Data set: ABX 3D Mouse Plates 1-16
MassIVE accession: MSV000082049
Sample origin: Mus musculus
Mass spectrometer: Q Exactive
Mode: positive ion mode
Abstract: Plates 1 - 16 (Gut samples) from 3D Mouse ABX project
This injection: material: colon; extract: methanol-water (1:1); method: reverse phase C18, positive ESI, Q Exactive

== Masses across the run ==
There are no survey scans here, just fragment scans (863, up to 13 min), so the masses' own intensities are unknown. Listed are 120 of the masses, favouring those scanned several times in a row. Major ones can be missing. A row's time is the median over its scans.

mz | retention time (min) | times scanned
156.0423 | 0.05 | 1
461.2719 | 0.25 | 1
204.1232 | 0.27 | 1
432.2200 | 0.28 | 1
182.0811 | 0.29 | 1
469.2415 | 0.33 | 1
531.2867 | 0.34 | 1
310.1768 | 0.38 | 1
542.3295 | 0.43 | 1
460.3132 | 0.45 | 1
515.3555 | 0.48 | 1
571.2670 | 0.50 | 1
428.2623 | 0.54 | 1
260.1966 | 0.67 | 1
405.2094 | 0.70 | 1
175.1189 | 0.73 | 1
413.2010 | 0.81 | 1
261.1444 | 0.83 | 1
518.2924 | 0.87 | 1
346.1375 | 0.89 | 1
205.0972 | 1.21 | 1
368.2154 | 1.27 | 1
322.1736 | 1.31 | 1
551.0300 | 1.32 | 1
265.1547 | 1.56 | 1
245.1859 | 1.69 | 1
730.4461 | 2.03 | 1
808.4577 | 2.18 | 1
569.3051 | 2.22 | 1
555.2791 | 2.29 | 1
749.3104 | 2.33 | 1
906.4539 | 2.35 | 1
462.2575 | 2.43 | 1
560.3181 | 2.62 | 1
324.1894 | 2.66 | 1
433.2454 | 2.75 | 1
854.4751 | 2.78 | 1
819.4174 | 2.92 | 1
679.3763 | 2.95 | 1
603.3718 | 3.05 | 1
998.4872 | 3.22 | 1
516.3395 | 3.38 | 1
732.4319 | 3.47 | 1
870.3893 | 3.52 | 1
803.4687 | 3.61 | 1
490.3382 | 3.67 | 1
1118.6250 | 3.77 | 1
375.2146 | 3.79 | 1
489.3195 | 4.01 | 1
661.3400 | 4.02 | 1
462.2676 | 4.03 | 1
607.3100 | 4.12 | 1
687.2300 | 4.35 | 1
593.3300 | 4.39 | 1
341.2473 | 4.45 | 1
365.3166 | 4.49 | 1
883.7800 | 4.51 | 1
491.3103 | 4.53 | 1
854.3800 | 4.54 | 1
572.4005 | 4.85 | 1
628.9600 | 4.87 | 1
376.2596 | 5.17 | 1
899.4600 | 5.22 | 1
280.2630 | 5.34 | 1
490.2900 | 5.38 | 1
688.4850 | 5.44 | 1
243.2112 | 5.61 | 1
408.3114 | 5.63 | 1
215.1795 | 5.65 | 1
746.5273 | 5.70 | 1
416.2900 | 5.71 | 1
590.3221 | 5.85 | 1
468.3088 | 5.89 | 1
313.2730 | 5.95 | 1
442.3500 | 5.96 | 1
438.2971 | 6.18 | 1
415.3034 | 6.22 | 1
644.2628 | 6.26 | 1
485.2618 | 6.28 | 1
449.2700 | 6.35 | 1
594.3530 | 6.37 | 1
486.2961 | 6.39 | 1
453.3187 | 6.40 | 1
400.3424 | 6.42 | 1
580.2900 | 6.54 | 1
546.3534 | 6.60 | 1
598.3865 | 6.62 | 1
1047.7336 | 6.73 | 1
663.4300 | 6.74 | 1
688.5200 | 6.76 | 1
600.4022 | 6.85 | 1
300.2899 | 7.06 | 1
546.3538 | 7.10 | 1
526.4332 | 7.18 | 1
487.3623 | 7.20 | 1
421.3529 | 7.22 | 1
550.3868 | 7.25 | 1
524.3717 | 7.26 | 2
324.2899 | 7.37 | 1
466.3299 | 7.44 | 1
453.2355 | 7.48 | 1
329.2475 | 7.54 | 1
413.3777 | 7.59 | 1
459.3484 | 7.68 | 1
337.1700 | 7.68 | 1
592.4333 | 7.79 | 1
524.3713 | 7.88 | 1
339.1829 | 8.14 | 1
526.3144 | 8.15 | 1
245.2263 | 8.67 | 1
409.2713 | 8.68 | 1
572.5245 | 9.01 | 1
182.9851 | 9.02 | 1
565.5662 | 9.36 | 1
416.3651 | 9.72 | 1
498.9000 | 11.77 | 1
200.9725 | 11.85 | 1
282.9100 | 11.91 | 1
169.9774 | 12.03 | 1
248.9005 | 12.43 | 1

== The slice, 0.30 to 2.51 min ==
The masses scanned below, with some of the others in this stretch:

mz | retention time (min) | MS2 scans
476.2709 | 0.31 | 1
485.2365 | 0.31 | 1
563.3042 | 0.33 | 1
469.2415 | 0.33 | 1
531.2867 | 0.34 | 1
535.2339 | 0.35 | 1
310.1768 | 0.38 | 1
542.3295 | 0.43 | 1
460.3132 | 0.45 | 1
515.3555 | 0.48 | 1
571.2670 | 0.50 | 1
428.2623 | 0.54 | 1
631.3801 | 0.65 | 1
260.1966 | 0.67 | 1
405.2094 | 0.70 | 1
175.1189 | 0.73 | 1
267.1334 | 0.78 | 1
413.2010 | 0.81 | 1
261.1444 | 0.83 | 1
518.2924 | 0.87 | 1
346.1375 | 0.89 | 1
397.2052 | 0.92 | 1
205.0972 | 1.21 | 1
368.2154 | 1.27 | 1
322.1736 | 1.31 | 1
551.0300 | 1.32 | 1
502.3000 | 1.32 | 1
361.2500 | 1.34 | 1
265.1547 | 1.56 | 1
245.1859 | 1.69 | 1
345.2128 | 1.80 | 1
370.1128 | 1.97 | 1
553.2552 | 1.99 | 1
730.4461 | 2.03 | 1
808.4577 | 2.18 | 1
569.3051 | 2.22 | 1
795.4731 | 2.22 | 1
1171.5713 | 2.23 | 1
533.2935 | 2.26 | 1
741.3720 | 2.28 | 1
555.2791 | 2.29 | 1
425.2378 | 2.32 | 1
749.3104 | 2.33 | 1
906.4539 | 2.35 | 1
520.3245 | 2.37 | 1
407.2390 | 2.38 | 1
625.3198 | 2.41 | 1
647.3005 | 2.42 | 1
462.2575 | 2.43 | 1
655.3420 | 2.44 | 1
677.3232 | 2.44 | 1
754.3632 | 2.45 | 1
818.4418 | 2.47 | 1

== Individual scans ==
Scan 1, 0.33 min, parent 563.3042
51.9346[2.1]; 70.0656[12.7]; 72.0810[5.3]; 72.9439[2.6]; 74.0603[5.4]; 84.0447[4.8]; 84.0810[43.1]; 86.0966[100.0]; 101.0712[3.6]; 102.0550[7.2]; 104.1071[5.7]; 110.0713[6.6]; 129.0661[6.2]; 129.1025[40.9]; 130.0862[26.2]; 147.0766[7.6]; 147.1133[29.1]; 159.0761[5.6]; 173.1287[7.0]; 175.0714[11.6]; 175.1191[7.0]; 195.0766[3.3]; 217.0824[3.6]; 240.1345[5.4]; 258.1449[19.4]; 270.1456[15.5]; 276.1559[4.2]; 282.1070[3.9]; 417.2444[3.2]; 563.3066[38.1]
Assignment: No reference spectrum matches. No formula scored well. Fragments with one fitting formula: 173.1287 C8H17N2O2+, 159.0761 C6H11N2O3+, 147.1133 C6H15N2O2+, 147.0766 C5H11N2O3+, 129.1025 C6H13N2O+, 129.0661 C5H9N2O2+, 110.0713 C5H8N3+, 104.1071 C5H14NO+, 102.0550 C4H8NO2+, 86.0966 C5H12N+, 84.0810 C5H10N+, 74.0603 C3H8NO+, 72.0810 C4H10N+, 70.0656 C4H8N+.

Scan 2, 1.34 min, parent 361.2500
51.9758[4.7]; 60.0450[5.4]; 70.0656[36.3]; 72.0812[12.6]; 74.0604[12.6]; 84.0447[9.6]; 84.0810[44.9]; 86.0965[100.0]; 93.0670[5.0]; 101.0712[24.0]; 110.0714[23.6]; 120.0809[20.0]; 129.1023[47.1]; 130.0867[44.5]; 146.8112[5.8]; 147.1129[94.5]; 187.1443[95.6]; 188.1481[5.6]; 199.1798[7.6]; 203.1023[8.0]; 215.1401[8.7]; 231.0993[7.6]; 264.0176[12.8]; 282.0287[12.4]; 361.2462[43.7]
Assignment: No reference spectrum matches. Tentative formulas, best first: C21H33N2O3+ 0.11. Fragments with one fitting formula: 147.1129 C6H15N2O2+, 130.0867 C6H12NO2+, 129.1023 C6H13N2O+, 120.0809 C8H10N+, 110.0714 C5H8N3+, 101.0712 C4H9N2O+, 86.0965 C5H12N+, 84.0810 C5H10N+, 84.0447 C4H6NO+, 74.0604 C3H8NO+, 72.0812 C4H10N+, 70.0656 C4H8N+, 60.0450 C2H6NO+.

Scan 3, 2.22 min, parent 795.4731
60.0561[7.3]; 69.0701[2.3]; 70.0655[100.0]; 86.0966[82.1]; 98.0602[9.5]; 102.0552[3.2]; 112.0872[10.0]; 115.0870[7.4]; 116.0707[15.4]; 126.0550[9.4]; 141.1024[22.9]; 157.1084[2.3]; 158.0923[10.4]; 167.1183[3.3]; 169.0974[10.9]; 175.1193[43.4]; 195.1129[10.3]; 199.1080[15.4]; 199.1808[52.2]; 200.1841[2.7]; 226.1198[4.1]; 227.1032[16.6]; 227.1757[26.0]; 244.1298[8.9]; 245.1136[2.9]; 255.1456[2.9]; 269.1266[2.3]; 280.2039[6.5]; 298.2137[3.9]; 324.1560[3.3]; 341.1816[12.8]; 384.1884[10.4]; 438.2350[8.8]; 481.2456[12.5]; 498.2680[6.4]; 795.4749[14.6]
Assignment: Ion C36H63N10O10+, likely [2M+H]+ of C18H31N5O5; structure open. This ion alone may not settle the call.
Annotated peaks: 795.4749: C36H63N10O10+ (precursor) | 481.2456: C25H37O9+ | 227.1757: C12H23N2O2+ | 226.1198: C10H16N3O3+ | 199.1808: C11H23N2O+ | 199.1080: C9H15N2O3+ | 195.1129: C10H15N2O2+ | 175.1193: C6H15N4O2+ | 169.0974: C8H13N2O2+ | 158.0923: C6H12N3O2+ | 141.1024: C7H13N2O+ | 126.0550: C6H8NO2+ | 116.0707: C5H10NO2+ | 115.0870: C5H11N2O+ | 112.0872: C5H10N3+ | 98.0602: C5H8NO+ | 86.0966: C5H12N+ | 70.0655: C4H8N+

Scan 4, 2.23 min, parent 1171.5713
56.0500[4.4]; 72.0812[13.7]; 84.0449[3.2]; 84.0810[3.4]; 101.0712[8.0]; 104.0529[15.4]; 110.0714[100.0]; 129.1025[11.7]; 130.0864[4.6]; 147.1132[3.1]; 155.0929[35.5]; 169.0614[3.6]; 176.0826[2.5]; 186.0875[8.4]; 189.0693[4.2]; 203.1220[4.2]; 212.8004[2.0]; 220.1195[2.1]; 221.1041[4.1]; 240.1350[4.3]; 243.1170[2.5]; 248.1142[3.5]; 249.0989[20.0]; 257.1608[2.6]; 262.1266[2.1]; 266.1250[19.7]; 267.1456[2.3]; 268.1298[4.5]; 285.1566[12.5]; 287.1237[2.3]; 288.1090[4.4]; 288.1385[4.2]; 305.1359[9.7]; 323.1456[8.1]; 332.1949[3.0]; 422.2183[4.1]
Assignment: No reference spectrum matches. No formula scored well. Fragments with one fitting formula: 155.0929 C6H11N4O+, 129.1025 C6H13N2O+, 110.0714 C5H8N3+, 101.0712 C4H9N2O+, 72.0812 C4H10N+.

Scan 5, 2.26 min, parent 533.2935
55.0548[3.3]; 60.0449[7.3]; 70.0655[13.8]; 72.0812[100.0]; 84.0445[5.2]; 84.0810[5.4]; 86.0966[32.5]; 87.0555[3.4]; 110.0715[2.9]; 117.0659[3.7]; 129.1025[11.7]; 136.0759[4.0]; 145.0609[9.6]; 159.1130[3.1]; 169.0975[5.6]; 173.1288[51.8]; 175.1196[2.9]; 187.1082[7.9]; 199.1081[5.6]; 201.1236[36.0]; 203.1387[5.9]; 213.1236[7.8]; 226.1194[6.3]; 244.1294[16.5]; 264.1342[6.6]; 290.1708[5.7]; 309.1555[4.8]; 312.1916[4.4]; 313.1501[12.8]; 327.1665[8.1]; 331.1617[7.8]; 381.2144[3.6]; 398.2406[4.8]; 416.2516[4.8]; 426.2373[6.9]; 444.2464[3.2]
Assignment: Best ion formula, uncertain: C22H41N6O9+.
Annotated peaks: 416.2516: C18H34N5O6+ | 331.1617: C13H23N4O6+ | 312.1916: C15H26N3O4+ | 290.1708: C12H24N3O5+ | 264.1342: C13H18N3O3+ | 244.1294: C10H18N3O4+ | 226.1194: C10H16N3O3+ | 213.1236: C10H17N2O3+ | 203.1387: C9H19N2O3+ | 201.1236: C9H17N2O3+ | 199.1081: C9H15N2O3+ | 187.1082: C8H15N2O3+ | 173.1288: C8H17N2O2+ | 169.0975: C8H13N2O2+ | 145.0609: C5H9N2O3+ | 129.1025: C6H13N2O+ | 86.0966: C5H12N+ | 84.0810: C5H10N+ | 84.0445: C4H6NO+ | 72.0812: C4H10N+ | 70.0655: C4H8N+ | 60.0449: C2H6NO+

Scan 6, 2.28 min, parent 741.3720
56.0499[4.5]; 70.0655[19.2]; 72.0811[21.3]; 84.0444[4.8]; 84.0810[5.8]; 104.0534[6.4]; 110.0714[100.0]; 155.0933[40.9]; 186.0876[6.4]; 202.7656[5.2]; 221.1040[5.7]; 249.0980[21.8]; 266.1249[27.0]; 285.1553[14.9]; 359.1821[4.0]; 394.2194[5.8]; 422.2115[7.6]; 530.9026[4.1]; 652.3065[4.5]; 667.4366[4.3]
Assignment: Ion C31H53N10O9S+, likely [M+H]+ of C31H52N10O9S; structure open.
Annotated peaks: 186.0876: C7H12N3O3+ | 155.0933: C6H11N4O+ | 110.0714: C5H8N3+ | 104.0534: C4H10NS+ | 84.0810: C5H10N+ | 84.0444: C4H6NO+ | 72.0811: C4H10N+ | 70.0655: C4H8N+ | 56.0499: C3H6N+

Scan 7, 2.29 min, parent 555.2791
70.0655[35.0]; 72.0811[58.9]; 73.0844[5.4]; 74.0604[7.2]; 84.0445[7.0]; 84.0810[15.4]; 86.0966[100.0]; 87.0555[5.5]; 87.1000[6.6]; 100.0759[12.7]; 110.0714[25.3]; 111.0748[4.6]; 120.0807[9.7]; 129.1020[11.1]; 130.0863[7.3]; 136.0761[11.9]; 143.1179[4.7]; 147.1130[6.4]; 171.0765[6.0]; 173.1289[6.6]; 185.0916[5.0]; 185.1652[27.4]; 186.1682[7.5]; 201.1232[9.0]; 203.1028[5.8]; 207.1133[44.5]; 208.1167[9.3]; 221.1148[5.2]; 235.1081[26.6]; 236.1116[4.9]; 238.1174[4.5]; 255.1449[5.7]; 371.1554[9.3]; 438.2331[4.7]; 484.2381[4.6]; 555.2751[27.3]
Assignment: Best ion formula, uncertain: C24H39N6O9+. This ion alone may not settle the call.
Annotated peaks: 555.2751: C24H39N6O9+ (precursor) | 371.1554: C15H23N4O7+ | 235.1081: C12H15N2O3+ | 221.1148: C9H13N6O+ | 207.1133: C11H15N2O2+ | 203.1028: C8H15N2O4+ | 201.1232: C9H17N2O3+ | 185.1652: C10H21N2O+ | 185.0916: C8H13N2O3+ | 173.1289: C8H17N2O2+ | 171.0765: C7H11N2O3+ | 147.1130: C6H15N2O2+ | 143.1179: C7H15N2O+ | 136.0761: C8H10NO+ | 130.0863: C6H12NO2+ | 129.1020: C6H13N2O+ | 120.0807: C8H10N+ | 110.0714: C5H8N3+ | 100.0759: C5H10NO+ | 87.0555: C3H7N2O+ | 86.0966: C5H12N+ | 84.0810: C5H10N+ | 84.0445: C4H6NO+ | 74.0604: C3H8NO+ | 72.0811: C4H10N+ | 70.0655: C4H8N+

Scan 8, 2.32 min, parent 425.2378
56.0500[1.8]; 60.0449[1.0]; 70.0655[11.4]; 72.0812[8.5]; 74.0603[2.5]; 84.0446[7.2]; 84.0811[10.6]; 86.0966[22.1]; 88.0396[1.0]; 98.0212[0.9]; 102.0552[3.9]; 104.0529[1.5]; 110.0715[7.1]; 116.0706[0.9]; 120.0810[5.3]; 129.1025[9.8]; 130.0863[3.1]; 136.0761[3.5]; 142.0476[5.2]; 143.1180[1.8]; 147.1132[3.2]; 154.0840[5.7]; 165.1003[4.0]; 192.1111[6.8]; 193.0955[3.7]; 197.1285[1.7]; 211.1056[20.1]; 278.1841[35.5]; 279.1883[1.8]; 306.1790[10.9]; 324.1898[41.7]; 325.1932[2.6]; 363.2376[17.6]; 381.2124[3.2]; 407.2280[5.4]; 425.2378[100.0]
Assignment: Ion C18H34N4NaO6+, likely [M+Na]+ of C18H34N4O6; structure open.
Annotated peaks: 425.2378: C18H34N4NaO6+ (precursor) | 407.2280: C18H32N4NaO5+ (loss of H2O) | 363.2376: C17H32N4NaO3+ (loss of CH2O3) | 324.1898: C14H27N3NaO4+ | 306.1790: C14H25N3NaO3+ | 278.1841: C13H25N3NaO2+ | 211.1056: C8H16N2NaO3+ | 197.1285: C10H17N2O2+ | 193.0955: C8H14N2NaO2+ | 192.1111: C8H15N3NaO+ | 165.1003: C7H14N2NaO+ | 154.0840: C6H13NNaO2+ | 147.1132: C6H15N2O2+ | 143.1180: C7H15N2O+ | 142.0476: C4H9NNaO3+ | 136.0761: C8H10NO+ | 130.0863: C6H12NO2+ | 129.1025: C6H13N2O+ | 120.0810: C8H10N+ | 110.0715: C5H8N3+ | 102.0552: C4H8NO2+ | 86.0966: C5H12N+ | 84.0811: C5H10N+ | 84.0446: C4H6NO+ | 74.0603: C3H8NO+ | 72.0812: C4H10N+ | 70.0655: C4H8N+ | 56.0500: C3H6N+

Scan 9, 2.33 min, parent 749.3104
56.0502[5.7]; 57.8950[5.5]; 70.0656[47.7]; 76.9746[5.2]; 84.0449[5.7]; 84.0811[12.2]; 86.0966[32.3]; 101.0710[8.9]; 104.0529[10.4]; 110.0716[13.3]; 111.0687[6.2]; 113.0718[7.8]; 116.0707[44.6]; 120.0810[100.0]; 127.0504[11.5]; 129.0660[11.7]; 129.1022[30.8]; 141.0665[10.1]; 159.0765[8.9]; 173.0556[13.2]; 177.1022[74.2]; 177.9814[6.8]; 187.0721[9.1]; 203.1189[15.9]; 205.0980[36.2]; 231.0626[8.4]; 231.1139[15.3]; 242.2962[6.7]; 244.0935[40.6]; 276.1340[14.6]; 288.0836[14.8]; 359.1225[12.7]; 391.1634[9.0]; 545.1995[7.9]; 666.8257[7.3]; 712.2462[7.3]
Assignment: Best ion formula, uncertain: C32H45N8O13+.
Annotated peaks: 276.1340: C14H18N3O3+ | 231.1139: C13H15N2O2+ | 231.0626: C9H7N6O2+ | 205.0980: C11H13N2O2+ | 203.1189: C12H15N2O+ | 177.1022: C10H13N2O+ | 173.0556: C6H9N2O4+ | 159.0765: C6H11N2O3+ | 141.0665: C6H9N2O2+ | 129.1022: C6H13N2O+ | 129.0660: C5H9N2O2+ | 127.0504: C5H7N2O2+ | 120.0810: C8H10N+ | 116.0707: C5H10NO2+ | 113.0718: C5H9N2O+ | 110.0716: C5H8N3+ | 101.0710: C4H9N2O+ | 86.0966: C5H12N+ | 84.0811: C5H10N+ | 84.0449: C4H6NO+ | 70.0656: C4H8N+ | 56.0502: C3H6N+

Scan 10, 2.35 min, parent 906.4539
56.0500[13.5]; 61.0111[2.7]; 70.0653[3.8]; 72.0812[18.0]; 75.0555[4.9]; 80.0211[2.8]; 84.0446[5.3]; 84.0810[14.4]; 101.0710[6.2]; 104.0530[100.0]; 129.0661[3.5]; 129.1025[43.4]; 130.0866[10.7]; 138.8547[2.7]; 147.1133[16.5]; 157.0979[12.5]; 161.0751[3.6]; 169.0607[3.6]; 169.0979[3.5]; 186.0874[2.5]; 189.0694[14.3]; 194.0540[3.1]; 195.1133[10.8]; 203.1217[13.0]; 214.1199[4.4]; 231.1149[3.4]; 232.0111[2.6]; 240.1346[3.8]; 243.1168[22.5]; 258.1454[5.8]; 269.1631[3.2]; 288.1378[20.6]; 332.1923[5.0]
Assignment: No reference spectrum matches. No formula scored well. Fragments with one fitting formula: 147.1133 C6H15N2O2+, 130.0866 C6H12NO2+, 129.1025 C6H13N2O+, 101.0710 C4H9N2O+, 84.0810 C5H10N+, 84.0446 C4H6NO+, 72.0812 C4H10N+, 56.0500 C3H6N+.

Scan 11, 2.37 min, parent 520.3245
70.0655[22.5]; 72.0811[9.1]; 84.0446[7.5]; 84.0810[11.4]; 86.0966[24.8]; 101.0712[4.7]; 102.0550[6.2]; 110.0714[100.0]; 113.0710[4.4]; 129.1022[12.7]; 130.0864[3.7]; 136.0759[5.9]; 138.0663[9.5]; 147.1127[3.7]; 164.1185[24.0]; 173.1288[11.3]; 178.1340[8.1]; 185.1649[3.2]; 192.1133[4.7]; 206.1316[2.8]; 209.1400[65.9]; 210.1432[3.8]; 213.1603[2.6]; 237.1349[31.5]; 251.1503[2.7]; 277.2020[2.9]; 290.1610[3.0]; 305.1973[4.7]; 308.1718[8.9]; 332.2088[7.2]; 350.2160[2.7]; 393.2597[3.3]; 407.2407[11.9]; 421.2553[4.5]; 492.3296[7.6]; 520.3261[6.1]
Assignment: Ion C25H42N7O5+, likely [M+H]+ of C25H41N7O5; structure open.
Annotated peaks: 520.3261: C25H42N7O5+ (precursor) | 492.3296: C24H42N7O4+ (loss of CO) | 421.2553: C20H33N6O4+ (loss of C5H9NO) | 407.2407: C19H31N6O4+ | 332.2088: C17H26N5O2+ | 308.1718: C14H22N5O3+ | 305.1973: C16H25N4O2+ | 237.1349: C11H17N4O2+ | 209.1400: C10H17N4O+ | 192.1133: C10H14N3O+ | 178.1340: C10H16N3+ | 173.1288: C8H17N2O2+ | 164.1185: C9H14N3+ | 138.0663: C6H8N3O+ | 136.0759: C8H10NO+ | 129.1022: C6H13N2O+ | 113.0710: C5H9N2O+ | 110.0714: C5H8N3+ | 102.0550: C4H8NO2+ | 101.0712: C4H9N2O+ | 86.0966: C5H12N+ | 84.0810: C5H10N+ | 84.0446: C4H6NO+ | 72.0811: C4H10N+ | 70.0655: C4H8N+

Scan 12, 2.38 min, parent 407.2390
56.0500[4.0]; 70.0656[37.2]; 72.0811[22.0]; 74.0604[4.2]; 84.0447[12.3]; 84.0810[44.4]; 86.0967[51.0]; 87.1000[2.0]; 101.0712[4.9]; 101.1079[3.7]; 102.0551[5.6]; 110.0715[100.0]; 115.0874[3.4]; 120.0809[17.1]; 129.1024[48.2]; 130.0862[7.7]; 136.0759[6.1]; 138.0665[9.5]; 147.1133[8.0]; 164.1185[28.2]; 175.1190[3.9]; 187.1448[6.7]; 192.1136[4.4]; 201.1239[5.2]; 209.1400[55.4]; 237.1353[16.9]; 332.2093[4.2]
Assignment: Best ion formula, uncertain: C17H32N6NaO4+. This ion alone may not settle the call.
Annotated peaks: 332.2093: C17H26N5O2+ | 209.1400: C10H17N4O+ | 201.1239: C9H17N2O3+ | 192.1136: C10H14N3O+ | 187.1448: C9H19N2O2+ | 164.1185: C9H14N3+ | 147.1133: C6H15N2O2+ | 138.0665: C6H8N3O+ | 136.0759: C8H10NO+ | 130.0862: C6H12NO2+ | 129.1024: C6H13N2O+ | 120.0809: C8H10N+ | 110.0715: C5H8N3+ | 102.0551: C4H8NO2+ | 101.0712: C4H9N2O+ | 86.0967: C5H12N+ | 84.0810: C5H10N+ | 84.0447: C4H6NO+ | 74.0604: C3H8NO+ | 72.0811: C4H10N+ | 70.0656: C4H8N+ | 56.0500: C3H6N+

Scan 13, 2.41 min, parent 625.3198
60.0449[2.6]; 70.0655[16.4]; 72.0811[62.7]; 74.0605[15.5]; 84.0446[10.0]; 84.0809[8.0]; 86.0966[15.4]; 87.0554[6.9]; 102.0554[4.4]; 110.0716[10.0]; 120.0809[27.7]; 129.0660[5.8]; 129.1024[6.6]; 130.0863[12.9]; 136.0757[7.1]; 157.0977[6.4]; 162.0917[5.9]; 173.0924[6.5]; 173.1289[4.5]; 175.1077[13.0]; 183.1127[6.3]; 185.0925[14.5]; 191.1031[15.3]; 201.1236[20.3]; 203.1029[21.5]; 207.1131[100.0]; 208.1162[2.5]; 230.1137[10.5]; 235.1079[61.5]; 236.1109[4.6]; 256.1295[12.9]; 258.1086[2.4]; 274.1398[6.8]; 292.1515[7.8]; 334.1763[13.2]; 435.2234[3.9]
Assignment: Ion C28H45N6O10+, likely [M+H]+ of C28H44N6O10; structure open.
Structure candidates for C28H44N6O10 [M+H]+, most likely first: 0.19 CC(NC(=O)C(NC(=O)C(NC(=O)C(NC(=O)C(Cc1ccccc1)NC(=O)C(N)CO)C(C)C)C(C)O)C(C)O)C(=O)O (in silico) | 0.81 not listed
Annotated peaks: 334.1763: C17H24N3O4+ | 292.1515: C11H22N3O6+ | 274.1398: C11H20N3O5+ | 256.1295: C11H18N3O4+ | 235.1079: C12H15N2O3+ | 230.1137: C9H16N3O4+ | 207.1131: C11H15N2O2+ | 203.1029: C8H15N2O4+ | 201.1236: C9H17N2O3+ | 191.1031: C7H15N2O4+ | 185.0925: C8H13N2O3+ | 183.1127: C9H15N2O2+ | 175.1077: C7H15N2O3+ | 173.1289: C8H17N2O2+ | 173.0924: C7H13N2O3+ | 162.0917: C10H12NO+ | 157.0977: C7H13N2O2+ | 136.0757: C8H10NO+ | 130.0863: C6H12NO2+ | 129.1024: C6H13N2O+ | 129.0660: C5H9N2O2+ | 120.0809: C8H10N+ | 110.0716: C5H8N3+ | 102.0554: C4H8NO2+ | 87.0554: C3H7N2O+ | 86.0966: C5H12N+ | 84.0809: C5H10N+ | 84.0446: C4H6NO+ | 74.0605: C3H8NO+ | 72.0811: C4H10N+ | 70.0655: C4H8N+

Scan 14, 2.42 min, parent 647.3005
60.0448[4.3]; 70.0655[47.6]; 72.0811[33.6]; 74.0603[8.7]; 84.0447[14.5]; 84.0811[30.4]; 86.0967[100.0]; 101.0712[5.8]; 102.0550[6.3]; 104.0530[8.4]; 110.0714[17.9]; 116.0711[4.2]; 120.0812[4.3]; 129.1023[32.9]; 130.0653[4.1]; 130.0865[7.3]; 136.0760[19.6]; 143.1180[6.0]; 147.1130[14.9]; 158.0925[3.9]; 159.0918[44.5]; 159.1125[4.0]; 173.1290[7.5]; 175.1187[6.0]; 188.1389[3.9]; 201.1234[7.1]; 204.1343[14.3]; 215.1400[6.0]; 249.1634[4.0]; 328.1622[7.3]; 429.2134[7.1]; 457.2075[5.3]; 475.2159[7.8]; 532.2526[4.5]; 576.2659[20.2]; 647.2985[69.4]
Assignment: Elutes with scan 13, and together they fit one molecule, C28H44N6O10, as [M+H]+ there and [M+Na]+ here. Going by this scan only: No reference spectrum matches. No formula scored well. Fragments with one fitting formula: 173.1290 C8H17N2O2+, 159.0918 C10H11N2+, 147.1130 C6H15N2O2+, 143.1180 C7H15N2O+, 136.0760 C8H10NO+, 130.0865 C6H12NO2+, 129.1023 C6H13N2O+, 110.0714 C5H8N3+, 102.0550 C4H8NO2+, 101.0712 C4H9N2O+, 86.0967 C5H12N+, 84.0811 C5H10N+, 84.0447 C4H6NO+, 74.0603 C3H8NO+, 72.0811 C4H10N+, 70.0655 C4H8N+.

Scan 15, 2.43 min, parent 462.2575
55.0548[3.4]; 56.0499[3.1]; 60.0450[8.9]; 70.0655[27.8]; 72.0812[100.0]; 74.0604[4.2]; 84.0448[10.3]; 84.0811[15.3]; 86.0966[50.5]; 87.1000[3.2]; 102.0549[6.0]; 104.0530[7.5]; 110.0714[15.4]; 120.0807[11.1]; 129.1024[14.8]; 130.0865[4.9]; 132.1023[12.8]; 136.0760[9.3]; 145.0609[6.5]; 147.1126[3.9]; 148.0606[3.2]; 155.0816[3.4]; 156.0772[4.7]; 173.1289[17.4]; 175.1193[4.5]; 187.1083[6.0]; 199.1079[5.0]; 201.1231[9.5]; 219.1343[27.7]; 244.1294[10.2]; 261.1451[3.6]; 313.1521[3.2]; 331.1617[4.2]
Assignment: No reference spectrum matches. Tentative formulas, best first: C22H37N3NaO6+ 0.17. Fragments with one fitting formula: 173.1289 C8H17N2O2+, 145.0609 C5H9N2O3+, 136.0760 C8H10NO+, 132.1023 C6H14NO2+, 129.1024 C6H13N2O+, 120.0807 C8H10N+, 110.0714 C5H8N3+, 102.0549 C4H8NO2+, 86.0966 C5H12N+, 84.0811 C5H10N+, 84.0448 C4H6NO+, 72.0812 C4H10N+, 70.0655 C4H8N+, 60.0450 C2H6NO+.

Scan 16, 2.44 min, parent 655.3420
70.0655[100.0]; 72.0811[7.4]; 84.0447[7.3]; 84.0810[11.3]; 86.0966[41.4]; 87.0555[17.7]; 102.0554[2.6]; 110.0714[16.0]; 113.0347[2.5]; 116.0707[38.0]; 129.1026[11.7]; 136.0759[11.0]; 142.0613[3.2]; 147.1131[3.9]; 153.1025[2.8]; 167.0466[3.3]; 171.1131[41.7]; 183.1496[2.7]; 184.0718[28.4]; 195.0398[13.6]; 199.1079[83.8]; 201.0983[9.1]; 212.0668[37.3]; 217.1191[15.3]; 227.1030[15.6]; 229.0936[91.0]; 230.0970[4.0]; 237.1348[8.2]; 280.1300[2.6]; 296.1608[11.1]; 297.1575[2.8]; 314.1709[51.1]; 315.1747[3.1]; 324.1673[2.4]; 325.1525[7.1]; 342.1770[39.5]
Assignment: Best ion formula, uncertain: C28H47N8O10+.
Annotated peaks: 314.1709: C14H24N3O5+ | 237.1348: C11H17N4O2+ | 229.0936: C8H13N4O4+ | 227.1030: C10H15N2O4+ | 212.0668: C8H10N3O4+ | 201.0983: C7H13N4O3+ | 199.1079: C9H15N2O3+ | 195.0398: C8H7N2O4+ | 184.0718: C7H10N3O3+ | 171.1131: C8H15N2O2+ | 136.0759: C8H10NO+ | 129.1026: C6H13N2O+ | 116.0707: C5H10NO2+ | 110.0714: C5H8N3+ | 87.0555: C3H7N2O+ | 86.0966: C5H12N+ | 84.0810: C5H10N+ | 84.0447: C4H6NO+ | 72.0811: C4H10N+ | 70.0655: C4H8N+

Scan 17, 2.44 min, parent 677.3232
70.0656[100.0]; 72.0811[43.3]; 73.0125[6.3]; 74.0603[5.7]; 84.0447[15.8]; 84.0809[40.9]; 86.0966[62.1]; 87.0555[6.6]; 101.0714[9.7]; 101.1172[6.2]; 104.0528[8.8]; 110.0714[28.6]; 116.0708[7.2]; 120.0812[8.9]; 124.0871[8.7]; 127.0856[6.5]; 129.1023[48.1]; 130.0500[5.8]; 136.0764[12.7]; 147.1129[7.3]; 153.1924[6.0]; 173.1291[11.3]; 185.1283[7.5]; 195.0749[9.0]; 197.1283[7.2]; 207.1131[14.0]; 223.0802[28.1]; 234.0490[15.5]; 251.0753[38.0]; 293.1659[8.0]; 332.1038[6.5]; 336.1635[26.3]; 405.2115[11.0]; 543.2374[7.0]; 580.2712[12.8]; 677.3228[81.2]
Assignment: Best ion formula, uncertain: C28H46N8NaO10+. This ion alone may not settle the call.
Annotated peaks: 677.3228: C28H46N8NaO10+ (precursor) | 543.2374: C20H36N6NaO10+ | 223.0802: C7H12N4NaO3+ | 207.1131: C11H15N2O2+ | 197.1283: C10H17N2O2+ | 185.1283: C9H17N2O2+ | 173.1291: C8H17N2O2+ | 147.1129: C6H15N2O2+ | 136.0764: C8H10NO+ | 130.0500: C5H8NO3+ | 129.1023: C6H13N2O+ | 124.0871: C6H10N3+ | 120.0812: C8H10N+ | 116.0708: C5H10NO2+ | 110.0714: C5H8N3+ | 101.0714: C4H9N2O+ | 87.0555: C3H7N2O+ | 86.0966: C5H12N+ | 84.0809: C5H10N+ | 84.0447: C4H6NO+ | 74.0603: C3H8NO+ | 72.0811: C4H10N+ | 70.0656: C4H8N+

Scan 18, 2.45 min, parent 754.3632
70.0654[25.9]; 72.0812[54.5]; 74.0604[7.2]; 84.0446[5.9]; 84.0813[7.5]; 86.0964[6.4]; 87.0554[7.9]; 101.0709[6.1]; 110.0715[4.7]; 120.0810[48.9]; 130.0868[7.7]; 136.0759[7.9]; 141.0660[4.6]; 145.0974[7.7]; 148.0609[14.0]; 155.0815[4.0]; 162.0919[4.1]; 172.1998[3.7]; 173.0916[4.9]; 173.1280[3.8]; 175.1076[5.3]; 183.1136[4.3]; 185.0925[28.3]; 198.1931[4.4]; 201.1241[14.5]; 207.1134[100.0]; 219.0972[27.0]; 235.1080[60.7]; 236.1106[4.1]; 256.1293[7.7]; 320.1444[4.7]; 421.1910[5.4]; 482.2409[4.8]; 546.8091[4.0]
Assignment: Ion C33H52N7O13+, likely [M+H]+ of C33H51N7O13; structure open. Class: Carboxylic acids and derivatives.
Annotated peaks: 256.1293: C11H18N3O4+ | 235.1080: C12H15N2O3+ | 219.0972: C8H15N2O5+ | 207.1134: C11H15N2O2+ | 201.1241: C9H17N2O3+ | 185.0925: C8H13N2O3+ | 183.1136: C9H15N2O2+ | 175.1076: C7H15N2O3+ | 173.0916: C7H13N2O3+ | 162.0919: C10H12NO+ | 148.0609: C5H10NO4+ | 145.0974: C6H13N2O2+ | 141.0660: C6H9N2O2+ | 136.0759: C8H10NO+ | 130.0868: C6H12NO2+ | 120.0810: C8H10N+ | 110.0715: C5H8N3+ | 101.0709: C4H9N2O+ | 87.0554: C3H7N2O+ | 86.0964: C5H12N+ | 84.0813: C5H10N+ | 84.0446: C4H6NO+ | 74.0604: C3H8NO+ | 72.0812: C4H10N+ | 70.0654: C4H8N+

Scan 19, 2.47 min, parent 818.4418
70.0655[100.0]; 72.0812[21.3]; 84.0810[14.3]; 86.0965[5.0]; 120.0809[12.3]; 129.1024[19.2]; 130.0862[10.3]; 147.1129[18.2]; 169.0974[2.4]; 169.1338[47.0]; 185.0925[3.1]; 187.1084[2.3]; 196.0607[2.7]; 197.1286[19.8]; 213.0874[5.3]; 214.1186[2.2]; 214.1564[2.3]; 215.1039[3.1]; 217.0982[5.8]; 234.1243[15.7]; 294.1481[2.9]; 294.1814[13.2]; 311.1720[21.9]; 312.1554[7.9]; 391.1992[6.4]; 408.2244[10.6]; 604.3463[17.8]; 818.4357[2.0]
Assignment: Tentatively CC(C)C(N)C(=O)NC(CC(=O)O)C(=O)N1CCCC1C(=O)NC(C(=O)NC(CC(N)=O)C(=O)NC(Cc1ccccc1)C(=O)NC(CCCCN)C(=O)O)C(C)C or a related isomer (C38H59N9O11, [M+H]+).
Annotated peaks: 818.4357: C38H60N9O11+ (precursor) | 312.1554: C14H22N3O5+ | 294.1814: C15H24N3O3+ | 234.1243: C12H16N3O2+ | 217.0982: C12H13N2O2+ | 213.0874: C9H13N2O4+ | 197.1286: C10H17N2O2+ | 169.1338: C9H17N2O+ | 147.1129: C6H15N2O2+ | 130.0862: C6H12NO2+ | 129.1024: C6H13N2O+ | 120.0809: C8H10N+ | 86.0965: C5H12N+ | 84.0810: C5H10N+ | 72.0812: C4H10N+ | 70.0655: C4H8N+

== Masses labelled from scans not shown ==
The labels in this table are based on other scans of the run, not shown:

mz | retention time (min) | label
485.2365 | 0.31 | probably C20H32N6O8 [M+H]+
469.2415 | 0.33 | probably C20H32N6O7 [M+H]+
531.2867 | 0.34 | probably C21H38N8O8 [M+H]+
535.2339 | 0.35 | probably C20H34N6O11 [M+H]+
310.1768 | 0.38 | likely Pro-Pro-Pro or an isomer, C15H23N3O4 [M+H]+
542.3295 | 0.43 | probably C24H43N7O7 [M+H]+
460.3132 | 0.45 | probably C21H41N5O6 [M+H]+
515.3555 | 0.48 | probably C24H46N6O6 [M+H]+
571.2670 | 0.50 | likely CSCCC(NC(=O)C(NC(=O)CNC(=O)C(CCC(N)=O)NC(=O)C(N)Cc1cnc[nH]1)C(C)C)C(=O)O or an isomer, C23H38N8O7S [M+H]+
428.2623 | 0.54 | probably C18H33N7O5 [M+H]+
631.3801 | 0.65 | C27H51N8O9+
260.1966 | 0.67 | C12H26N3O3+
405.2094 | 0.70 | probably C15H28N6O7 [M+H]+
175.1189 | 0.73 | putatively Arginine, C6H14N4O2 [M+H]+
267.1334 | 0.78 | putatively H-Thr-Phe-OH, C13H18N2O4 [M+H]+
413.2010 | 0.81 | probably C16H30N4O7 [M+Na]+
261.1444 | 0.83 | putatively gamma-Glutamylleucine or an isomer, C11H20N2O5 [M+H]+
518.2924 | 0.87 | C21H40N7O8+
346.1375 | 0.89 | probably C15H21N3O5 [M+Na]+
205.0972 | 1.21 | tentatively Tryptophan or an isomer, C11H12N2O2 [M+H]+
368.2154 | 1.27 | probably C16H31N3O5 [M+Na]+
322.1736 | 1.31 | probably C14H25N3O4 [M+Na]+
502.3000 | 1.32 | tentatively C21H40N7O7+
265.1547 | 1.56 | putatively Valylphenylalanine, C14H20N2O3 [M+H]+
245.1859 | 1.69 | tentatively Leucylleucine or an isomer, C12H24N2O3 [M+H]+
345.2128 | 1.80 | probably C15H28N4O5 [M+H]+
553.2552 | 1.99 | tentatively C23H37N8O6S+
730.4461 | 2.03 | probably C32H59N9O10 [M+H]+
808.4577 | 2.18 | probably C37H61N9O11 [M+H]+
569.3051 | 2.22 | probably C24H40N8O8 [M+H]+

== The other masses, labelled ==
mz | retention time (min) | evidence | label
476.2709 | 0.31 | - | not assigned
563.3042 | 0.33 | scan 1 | not assigned
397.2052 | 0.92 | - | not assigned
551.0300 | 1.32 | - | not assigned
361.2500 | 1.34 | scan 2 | not assigned
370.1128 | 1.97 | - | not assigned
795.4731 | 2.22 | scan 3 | probably C18H31N5O5 [2M+H]+
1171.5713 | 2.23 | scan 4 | not assigned
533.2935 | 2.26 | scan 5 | tentatively C22H41N6O9+
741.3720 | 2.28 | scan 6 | probably C31H52N10O9S [M+H]+
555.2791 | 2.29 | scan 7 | tentatively C24H39N6O9+
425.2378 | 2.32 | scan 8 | probably C18H34N4O6 [M+Na]+
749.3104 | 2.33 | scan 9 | tentatively C32H45N8O13+
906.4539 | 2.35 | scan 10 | not assigned
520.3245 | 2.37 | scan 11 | probably C25H41N7O5 [M+H]+
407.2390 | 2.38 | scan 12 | tentatively C17H32N6NaO4+
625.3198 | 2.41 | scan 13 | probably C28H44N6O10 [M+H]+
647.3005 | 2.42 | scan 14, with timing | probably [M+Na]+ of the molecule that gives 625.3198 (C28H44N6O10)
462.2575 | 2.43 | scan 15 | not assigned
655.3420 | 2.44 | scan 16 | tentatively C28H47N8O10+
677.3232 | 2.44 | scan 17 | tentatively C28H46N8NaO10+
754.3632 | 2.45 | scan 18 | probably C33H51N7O13 [M+H]+
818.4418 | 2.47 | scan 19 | tentatively CC(C)C(N)C(=O)NC(CC(=O)O)C(=O)N1CCCC1C(=O)NC(C(=O)NC(CC(N)=O)C(=O)NC(Cc1ccccc1)C(=O)NC(CCCCN)C(=O)O)C(C)C or an isomer, C38H59N9O11 [M+H]+

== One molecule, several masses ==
- At 2.41 min, 2 masses probably come from one molecule, C28H44N6O10: 625.3198 [M+H]+ and 647.3005 [M+Na]+.